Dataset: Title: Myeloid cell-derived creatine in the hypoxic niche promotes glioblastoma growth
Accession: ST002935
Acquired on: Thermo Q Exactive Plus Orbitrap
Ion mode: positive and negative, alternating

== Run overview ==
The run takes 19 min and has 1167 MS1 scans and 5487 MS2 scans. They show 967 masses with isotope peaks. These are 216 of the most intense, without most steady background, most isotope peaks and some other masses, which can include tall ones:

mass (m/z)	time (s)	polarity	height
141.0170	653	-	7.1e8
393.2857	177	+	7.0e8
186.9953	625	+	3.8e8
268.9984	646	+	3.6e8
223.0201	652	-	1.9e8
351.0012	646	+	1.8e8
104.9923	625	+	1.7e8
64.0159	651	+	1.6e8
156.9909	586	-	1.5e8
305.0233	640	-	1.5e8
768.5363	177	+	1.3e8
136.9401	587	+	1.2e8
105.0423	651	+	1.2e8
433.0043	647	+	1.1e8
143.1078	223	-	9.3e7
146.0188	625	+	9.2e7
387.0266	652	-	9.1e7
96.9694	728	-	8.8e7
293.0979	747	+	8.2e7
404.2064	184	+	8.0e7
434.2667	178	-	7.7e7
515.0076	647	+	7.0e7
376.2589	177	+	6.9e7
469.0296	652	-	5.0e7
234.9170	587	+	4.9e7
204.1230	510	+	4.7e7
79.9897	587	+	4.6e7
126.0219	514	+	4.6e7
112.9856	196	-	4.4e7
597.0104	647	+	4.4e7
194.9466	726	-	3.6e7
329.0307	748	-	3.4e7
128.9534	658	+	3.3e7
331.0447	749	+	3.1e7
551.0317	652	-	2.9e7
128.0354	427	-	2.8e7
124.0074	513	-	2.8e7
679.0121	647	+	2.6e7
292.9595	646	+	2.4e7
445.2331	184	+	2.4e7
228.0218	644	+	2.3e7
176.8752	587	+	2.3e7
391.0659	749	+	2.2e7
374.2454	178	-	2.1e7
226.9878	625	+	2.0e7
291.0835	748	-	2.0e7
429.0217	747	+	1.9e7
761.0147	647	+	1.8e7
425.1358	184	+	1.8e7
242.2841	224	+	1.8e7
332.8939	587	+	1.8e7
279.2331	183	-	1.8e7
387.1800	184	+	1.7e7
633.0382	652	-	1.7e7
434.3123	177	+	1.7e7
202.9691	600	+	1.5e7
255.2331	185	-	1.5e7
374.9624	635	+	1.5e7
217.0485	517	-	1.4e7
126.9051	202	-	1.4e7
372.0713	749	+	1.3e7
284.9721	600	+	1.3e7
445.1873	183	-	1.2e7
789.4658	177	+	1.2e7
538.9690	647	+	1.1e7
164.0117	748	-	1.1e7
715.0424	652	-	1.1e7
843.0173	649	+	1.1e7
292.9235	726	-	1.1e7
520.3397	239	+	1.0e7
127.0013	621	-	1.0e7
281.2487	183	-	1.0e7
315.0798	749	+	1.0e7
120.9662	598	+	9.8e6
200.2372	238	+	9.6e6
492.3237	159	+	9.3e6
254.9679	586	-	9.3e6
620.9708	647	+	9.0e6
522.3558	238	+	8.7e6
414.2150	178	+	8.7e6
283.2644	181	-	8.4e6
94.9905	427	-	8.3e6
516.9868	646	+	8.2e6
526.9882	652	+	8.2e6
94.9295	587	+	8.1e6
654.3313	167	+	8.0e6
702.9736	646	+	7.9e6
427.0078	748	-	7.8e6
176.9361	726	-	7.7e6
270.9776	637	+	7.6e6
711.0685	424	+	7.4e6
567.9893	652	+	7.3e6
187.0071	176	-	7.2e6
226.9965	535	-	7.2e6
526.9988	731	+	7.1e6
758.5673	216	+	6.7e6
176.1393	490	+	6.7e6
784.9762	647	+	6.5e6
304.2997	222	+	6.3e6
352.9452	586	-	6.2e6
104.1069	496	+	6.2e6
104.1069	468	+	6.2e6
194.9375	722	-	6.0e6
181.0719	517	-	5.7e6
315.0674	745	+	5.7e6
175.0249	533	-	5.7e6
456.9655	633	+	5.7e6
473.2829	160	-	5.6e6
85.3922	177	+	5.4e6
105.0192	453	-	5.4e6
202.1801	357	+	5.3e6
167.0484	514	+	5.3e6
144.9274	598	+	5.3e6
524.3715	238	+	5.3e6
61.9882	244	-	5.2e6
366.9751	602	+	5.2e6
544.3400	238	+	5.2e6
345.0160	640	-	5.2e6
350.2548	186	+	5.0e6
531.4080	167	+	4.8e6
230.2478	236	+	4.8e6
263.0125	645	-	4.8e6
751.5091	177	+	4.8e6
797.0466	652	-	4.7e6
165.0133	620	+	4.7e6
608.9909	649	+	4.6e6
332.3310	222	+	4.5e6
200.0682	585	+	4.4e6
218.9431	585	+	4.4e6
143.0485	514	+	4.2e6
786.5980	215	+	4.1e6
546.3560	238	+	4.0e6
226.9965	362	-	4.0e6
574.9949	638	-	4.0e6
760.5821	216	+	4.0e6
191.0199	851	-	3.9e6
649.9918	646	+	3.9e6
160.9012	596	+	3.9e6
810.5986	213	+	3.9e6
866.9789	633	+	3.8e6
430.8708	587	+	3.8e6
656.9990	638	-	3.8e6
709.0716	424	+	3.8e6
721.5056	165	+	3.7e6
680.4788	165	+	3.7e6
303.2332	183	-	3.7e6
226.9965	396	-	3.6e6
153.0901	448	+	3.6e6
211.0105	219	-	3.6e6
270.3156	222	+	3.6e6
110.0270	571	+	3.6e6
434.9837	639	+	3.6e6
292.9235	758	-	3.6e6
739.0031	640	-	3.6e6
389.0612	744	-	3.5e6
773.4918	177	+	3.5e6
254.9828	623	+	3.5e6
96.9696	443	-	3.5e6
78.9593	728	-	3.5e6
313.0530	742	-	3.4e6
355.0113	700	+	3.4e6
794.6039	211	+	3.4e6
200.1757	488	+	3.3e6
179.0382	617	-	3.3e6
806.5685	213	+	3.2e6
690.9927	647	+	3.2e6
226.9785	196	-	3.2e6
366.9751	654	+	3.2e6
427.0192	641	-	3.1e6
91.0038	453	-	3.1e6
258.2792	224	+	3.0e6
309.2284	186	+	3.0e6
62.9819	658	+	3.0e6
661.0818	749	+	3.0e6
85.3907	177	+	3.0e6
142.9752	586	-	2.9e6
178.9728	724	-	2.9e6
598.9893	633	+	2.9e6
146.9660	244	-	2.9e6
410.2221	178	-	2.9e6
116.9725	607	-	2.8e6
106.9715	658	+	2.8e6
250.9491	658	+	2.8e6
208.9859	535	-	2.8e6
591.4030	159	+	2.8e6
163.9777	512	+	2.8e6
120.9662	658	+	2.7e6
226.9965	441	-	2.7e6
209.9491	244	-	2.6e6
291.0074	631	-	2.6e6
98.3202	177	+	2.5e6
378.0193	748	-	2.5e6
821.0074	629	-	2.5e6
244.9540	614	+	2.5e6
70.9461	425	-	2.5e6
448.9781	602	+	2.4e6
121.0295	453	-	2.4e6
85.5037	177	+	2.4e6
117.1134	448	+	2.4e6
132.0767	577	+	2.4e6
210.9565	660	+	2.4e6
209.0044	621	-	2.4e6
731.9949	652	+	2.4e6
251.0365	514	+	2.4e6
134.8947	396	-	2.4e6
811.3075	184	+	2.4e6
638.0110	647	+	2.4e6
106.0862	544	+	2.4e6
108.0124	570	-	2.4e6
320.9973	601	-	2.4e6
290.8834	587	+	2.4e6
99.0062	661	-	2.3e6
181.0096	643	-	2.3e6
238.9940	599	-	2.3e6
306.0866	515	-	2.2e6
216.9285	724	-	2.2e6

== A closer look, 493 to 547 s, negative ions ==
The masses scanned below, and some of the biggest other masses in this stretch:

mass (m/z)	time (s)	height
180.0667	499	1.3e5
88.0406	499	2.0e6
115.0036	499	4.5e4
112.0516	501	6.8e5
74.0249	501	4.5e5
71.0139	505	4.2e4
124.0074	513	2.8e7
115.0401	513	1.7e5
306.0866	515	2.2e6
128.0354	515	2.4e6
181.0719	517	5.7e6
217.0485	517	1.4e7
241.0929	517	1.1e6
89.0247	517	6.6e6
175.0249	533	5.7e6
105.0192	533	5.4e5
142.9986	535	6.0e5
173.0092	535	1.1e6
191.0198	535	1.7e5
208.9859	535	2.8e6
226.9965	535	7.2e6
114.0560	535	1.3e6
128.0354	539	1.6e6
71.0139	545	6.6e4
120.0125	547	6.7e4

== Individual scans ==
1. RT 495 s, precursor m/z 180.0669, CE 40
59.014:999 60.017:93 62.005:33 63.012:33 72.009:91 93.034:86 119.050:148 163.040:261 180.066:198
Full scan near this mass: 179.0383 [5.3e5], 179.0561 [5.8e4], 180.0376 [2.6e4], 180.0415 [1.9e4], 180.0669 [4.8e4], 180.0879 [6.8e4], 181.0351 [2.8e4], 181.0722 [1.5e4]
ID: Small ions: 93.034 C6H5O-, 72.009 C2H2NO2-, 59.014 C2H3O2-. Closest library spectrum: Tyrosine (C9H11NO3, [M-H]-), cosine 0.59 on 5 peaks; too weak to name it. The spectrum may be mixed.

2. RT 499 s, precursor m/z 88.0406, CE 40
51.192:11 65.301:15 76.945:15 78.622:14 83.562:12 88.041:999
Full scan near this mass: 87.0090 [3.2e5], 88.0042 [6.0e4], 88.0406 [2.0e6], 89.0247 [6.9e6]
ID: Ion formula C3H6NO2-; adduct and structure open. This scan alone may not settle the call.

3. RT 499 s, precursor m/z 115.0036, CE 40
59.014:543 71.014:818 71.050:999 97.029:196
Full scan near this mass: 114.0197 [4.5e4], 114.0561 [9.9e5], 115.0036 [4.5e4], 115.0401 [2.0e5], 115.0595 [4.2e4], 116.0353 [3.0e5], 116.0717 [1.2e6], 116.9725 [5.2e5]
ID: Ion formula C4H3O4-; adduct and structure open. The spectrum may be mixed.
Peak formulas, by exact mass:
  71.014 C3H3O2- (loss of CO2)
  59.014 C2H3O2- (loss of C2O2)

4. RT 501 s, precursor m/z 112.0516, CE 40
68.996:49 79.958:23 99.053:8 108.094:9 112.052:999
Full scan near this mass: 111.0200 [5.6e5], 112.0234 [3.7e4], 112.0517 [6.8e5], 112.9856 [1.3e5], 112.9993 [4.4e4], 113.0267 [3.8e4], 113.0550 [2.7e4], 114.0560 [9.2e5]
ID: Ion formula probably C4H6N3O-.

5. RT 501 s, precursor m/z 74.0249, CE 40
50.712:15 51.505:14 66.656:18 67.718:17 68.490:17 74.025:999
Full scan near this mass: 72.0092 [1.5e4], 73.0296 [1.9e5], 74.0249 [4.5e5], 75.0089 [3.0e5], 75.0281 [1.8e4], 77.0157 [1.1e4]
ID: Ion formula C2H4NO2-; adduct and structure open. May be an in-source fragment.

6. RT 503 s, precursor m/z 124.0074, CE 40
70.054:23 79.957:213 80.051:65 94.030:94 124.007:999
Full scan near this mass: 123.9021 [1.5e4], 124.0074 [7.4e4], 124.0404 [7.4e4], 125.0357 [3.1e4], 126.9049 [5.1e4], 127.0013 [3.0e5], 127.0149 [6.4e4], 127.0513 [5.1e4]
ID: [M-H]- of C2H7NO3S; probably Taurine, NCCS(=O)(=O)O or a near isomer. The spectrum may be mixed.
Structure candidates for C2H7NO3S [M-H]-, most likely first:
  Taurine, NCCS(=O)(=O)O, p=43%
  dimethylsulfamic acid, CN(C)S(=O)(=O)O, p=4%
  something else, p=53%

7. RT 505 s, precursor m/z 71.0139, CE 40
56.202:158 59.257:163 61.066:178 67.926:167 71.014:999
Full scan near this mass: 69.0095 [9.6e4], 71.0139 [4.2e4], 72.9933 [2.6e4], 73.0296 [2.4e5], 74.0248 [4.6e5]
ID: Ion formula C3H3O2-; adduct and structure open. This ion alone may not settle the call.

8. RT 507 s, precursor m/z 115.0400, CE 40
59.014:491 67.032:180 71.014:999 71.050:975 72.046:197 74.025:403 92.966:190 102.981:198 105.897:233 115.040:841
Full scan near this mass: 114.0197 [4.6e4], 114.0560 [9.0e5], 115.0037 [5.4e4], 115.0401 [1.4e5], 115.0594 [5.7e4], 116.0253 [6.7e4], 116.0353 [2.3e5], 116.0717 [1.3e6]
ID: Likely formula C5H8O3 ([M-H]-, ion C5H7O3-). This scan alone may not settle the call.
Structure candidates for C5H8O3 [M-H]-, most likely first:
  5-oxopentanoate, O=CCCCC(=O)O, p=26%
  4-methyloxetane-2-carboxylic acid, CC1CC(C(=O)O)O1, p=11%
  4-(1-hydroxyethyl)oxetan-2-one, CC(O)C1CC(=O)O1, p=5%
  something else, p=58%
Peak formulas, by exact mass:
  115.040 C5H7O3- (precursor)
  71.050 C4H7O- (loss of CO2)
  71.014 C3H3O2- (loss of C2H4O)
  59.014 C2H3O2- (loss of C3H4O)

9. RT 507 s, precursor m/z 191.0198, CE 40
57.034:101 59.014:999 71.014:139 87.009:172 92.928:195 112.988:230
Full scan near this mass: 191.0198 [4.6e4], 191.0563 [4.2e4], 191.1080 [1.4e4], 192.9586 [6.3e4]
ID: Likely formula C6H8O7 ([M-H]-, ion C6H7O7-). The spectrum may be mixed.
Structure candidates for C6H8O7 [M-H]-, most likely first:
  O=C1OC(C(O)CO)C(O)=C1OO, p=8%
  5-[(1S)-1,2-dihydroxyethyl]-3,3-dihydroxyoxolane-2,4-dione, O=C1OC(C(O)CO)C(=O)C1(O)O, p=8%
  dehydroascorbate (bicyclic form), O=C1OC2C(O)COC2(O)C1(O)O, p=5%
  5-[(1S)-1,2-dihydroxyethyl]-3,4,5-trihydroxyfuran-2-one, O=C1OC(O)(C(O)CO)C(O)=C1O, p=4%
  O=C1OC(C(O)CO)C(O)(O)C1=O (in silico), p=3%
  something else, p=72%
Peak formulas, by exact mass:
  112.988 C4HO4- (loss of C2H6O3)
  87.009 C3H3O3- (loss of C3H4O4)
  71.014 C3H3O2- (loss of C3H4O5)
  59.014 C2H3O2- (loss of C4H4O5)
  57.034 C3H5O- (loss of C3H2O6)

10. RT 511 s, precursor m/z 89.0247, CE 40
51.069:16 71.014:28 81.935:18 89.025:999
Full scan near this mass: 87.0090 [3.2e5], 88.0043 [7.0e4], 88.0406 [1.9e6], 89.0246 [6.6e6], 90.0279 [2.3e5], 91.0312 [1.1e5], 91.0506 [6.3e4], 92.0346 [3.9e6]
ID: Ion formula C3H5O3-; adduct and structure open. This scan alone may not settle the call.

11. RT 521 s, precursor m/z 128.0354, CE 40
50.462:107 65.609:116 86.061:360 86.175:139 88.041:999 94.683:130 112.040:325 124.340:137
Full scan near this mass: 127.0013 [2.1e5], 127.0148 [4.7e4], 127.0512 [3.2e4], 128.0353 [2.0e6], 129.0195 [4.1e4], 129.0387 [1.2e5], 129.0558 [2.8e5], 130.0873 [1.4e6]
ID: Ion formula C5H6NO3-; adduct and structure open.

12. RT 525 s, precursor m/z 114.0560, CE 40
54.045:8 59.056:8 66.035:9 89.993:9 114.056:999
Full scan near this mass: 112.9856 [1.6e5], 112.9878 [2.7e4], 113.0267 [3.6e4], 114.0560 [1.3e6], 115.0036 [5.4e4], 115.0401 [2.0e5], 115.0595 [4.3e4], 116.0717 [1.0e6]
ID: Likely formula C5H9NO2 ([M-H]-, ion C5H8NO2-).

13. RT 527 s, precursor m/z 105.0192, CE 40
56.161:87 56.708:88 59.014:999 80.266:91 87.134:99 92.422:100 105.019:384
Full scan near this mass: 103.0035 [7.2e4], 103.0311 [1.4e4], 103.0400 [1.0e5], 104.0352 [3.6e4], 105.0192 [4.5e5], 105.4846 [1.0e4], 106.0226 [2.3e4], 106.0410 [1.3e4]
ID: Ion formula C3H5O4-; adduct and structure open. This scan alone may not settle the call.
Peak formulas, by exact mass:
  105.019 C3H5O4- (precursor)
  59.014 C2H3O2- (loss of CH2O2)

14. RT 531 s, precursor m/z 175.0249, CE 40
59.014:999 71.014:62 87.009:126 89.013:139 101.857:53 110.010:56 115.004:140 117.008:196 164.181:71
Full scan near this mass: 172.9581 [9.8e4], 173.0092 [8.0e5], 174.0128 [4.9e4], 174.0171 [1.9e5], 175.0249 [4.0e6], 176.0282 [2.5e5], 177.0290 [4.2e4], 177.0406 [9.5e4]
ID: Ion formula C6H7O6-; adduct and structure open.
Peak formulas, by exact mass:
  115.004 C4H3O4- (loss of C2H4O2)
  87.009 C3H3O3- (loss of C3H4O3)
  71.014 C3H3O2- (loss of C3H4O4)
  59.014 C2H3O2- (loss of C4H4O4)

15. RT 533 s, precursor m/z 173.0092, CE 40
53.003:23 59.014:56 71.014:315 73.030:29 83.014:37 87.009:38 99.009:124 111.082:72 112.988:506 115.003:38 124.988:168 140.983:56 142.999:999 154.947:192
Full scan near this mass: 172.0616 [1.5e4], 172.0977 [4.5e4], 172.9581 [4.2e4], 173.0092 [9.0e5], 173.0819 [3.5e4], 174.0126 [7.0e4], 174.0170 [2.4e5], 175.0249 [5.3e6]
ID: [M-H]-, C6H6O6, O=C1OC(C(O)CO)C(=O)C1=O, Dehydroascorbic acid [level 2]. (Organoheterocyclic compounds > Lactones).
Peak formulas, by exact mass:
  142.999 C5H3O5- (loss of CH2O)
  115.003 C4H3O4- (loss of C2H2O2)
  112.988 C4HO4- (piece *C1OC(=O)C(=O)C1=O)
  99.009 C4H3O3- (loss of C2H2O3)
  87.009 C3H3O3- (loss of C3H2O3)
  83.014 C4H3O2- (loss of C2H2O4)
  73.030 C3H5O2- (loss of C3O4)
  71.014 C3H3O2- (loss of C3H2O4)
  59.014 C2H3O2- acetate or sugar cross-ring ion

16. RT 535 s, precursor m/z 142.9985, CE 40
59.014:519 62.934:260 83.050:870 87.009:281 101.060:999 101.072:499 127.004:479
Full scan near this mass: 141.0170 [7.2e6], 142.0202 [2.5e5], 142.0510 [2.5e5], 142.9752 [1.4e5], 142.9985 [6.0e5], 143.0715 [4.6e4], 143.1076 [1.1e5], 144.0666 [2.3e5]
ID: Elutes with scan 15, which has this ion among its fragments, so it may be a piece broken off in the ion source. Going by this scan only: Ion formula probably C5H3O5-. Some main peaks are unassigned, so the spectrum may be mixed.

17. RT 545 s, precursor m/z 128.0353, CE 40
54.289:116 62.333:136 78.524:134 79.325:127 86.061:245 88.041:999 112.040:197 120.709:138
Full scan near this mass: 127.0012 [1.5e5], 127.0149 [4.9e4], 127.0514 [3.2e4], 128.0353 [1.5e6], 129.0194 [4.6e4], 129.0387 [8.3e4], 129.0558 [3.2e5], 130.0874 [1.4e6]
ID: Ion formula C5H6NO3-; adduct and structure open.

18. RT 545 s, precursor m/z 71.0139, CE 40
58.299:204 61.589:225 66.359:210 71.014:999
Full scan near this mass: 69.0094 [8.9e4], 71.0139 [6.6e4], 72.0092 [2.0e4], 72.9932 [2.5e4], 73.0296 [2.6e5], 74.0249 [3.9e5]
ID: Ion formula probably C3H3O2-. This ion alone may not settle the call.

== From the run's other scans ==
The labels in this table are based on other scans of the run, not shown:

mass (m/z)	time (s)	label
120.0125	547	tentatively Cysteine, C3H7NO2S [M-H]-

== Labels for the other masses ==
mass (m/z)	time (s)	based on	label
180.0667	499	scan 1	unknown
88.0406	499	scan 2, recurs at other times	probably C3H6NO2- (perhaps background, or a peak's tail)
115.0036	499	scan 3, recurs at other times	C4H3O4- (the spectrum may be mixed) (perhaps background, or a peak's tail)
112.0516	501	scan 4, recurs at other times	tentatively C4H6N3O- (perhaps background, or a peak's tail)
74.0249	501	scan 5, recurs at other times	probably C2H4NO2- (perhaps background, or a peak's tail)
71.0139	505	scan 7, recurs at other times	probably C3H3O2- (perhaps background, or a peak's tail)
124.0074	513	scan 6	likely Taurine or an isomer, C2H7NO3S [M-H]- (the spectrum may be mixed)
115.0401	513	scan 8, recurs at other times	probably C5H8O3 [M-H]- (perhaps background, or a peak's tail)
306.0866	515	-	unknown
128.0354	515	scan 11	probably C5H6NO3-
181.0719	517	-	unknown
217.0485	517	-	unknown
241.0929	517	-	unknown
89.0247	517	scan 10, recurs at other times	probably C3H5O3- (perhaps background, or a peak's tail)
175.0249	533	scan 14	C6H7O6-
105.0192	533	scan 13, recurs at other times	probably C3H5O4- (perhaps background, or a peak's tail)
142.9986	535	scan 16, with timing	C5H3O5-, probably an in-source fragment of the molecule that gives 173.0092 (putatively Dehydroascorbic acid)
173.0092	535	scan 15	putatively Dehydroascorbic acid, C6H6O6 [M-H]-
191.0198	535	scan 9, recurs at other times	probably C6H8O7 [M-H]- (the spectrum may be mixed) (perhaps background, or a peak's tail)
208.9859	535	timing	probably [M+Cl]- of the molecule that gives 173.0092 (putatively Dehydroascorbic acid)
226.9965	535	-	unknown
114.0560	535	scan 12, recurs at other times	probably C5H9NO2 [M-H]- (perhaps background, or a peak's tail)
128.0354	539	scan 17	probably C5H6NO3-
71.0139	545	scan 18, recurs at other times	tentatively C3H3O2- (perhaps background, or a peak's tail)

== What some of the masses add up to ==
- At 535 s, 3 masses probably come from one molecule, putatively Dehydroascorbic acid (C6H6O6): 173.0092 [M-H]-, 208.9859 [M+Cl]- and 142.9986 fragment.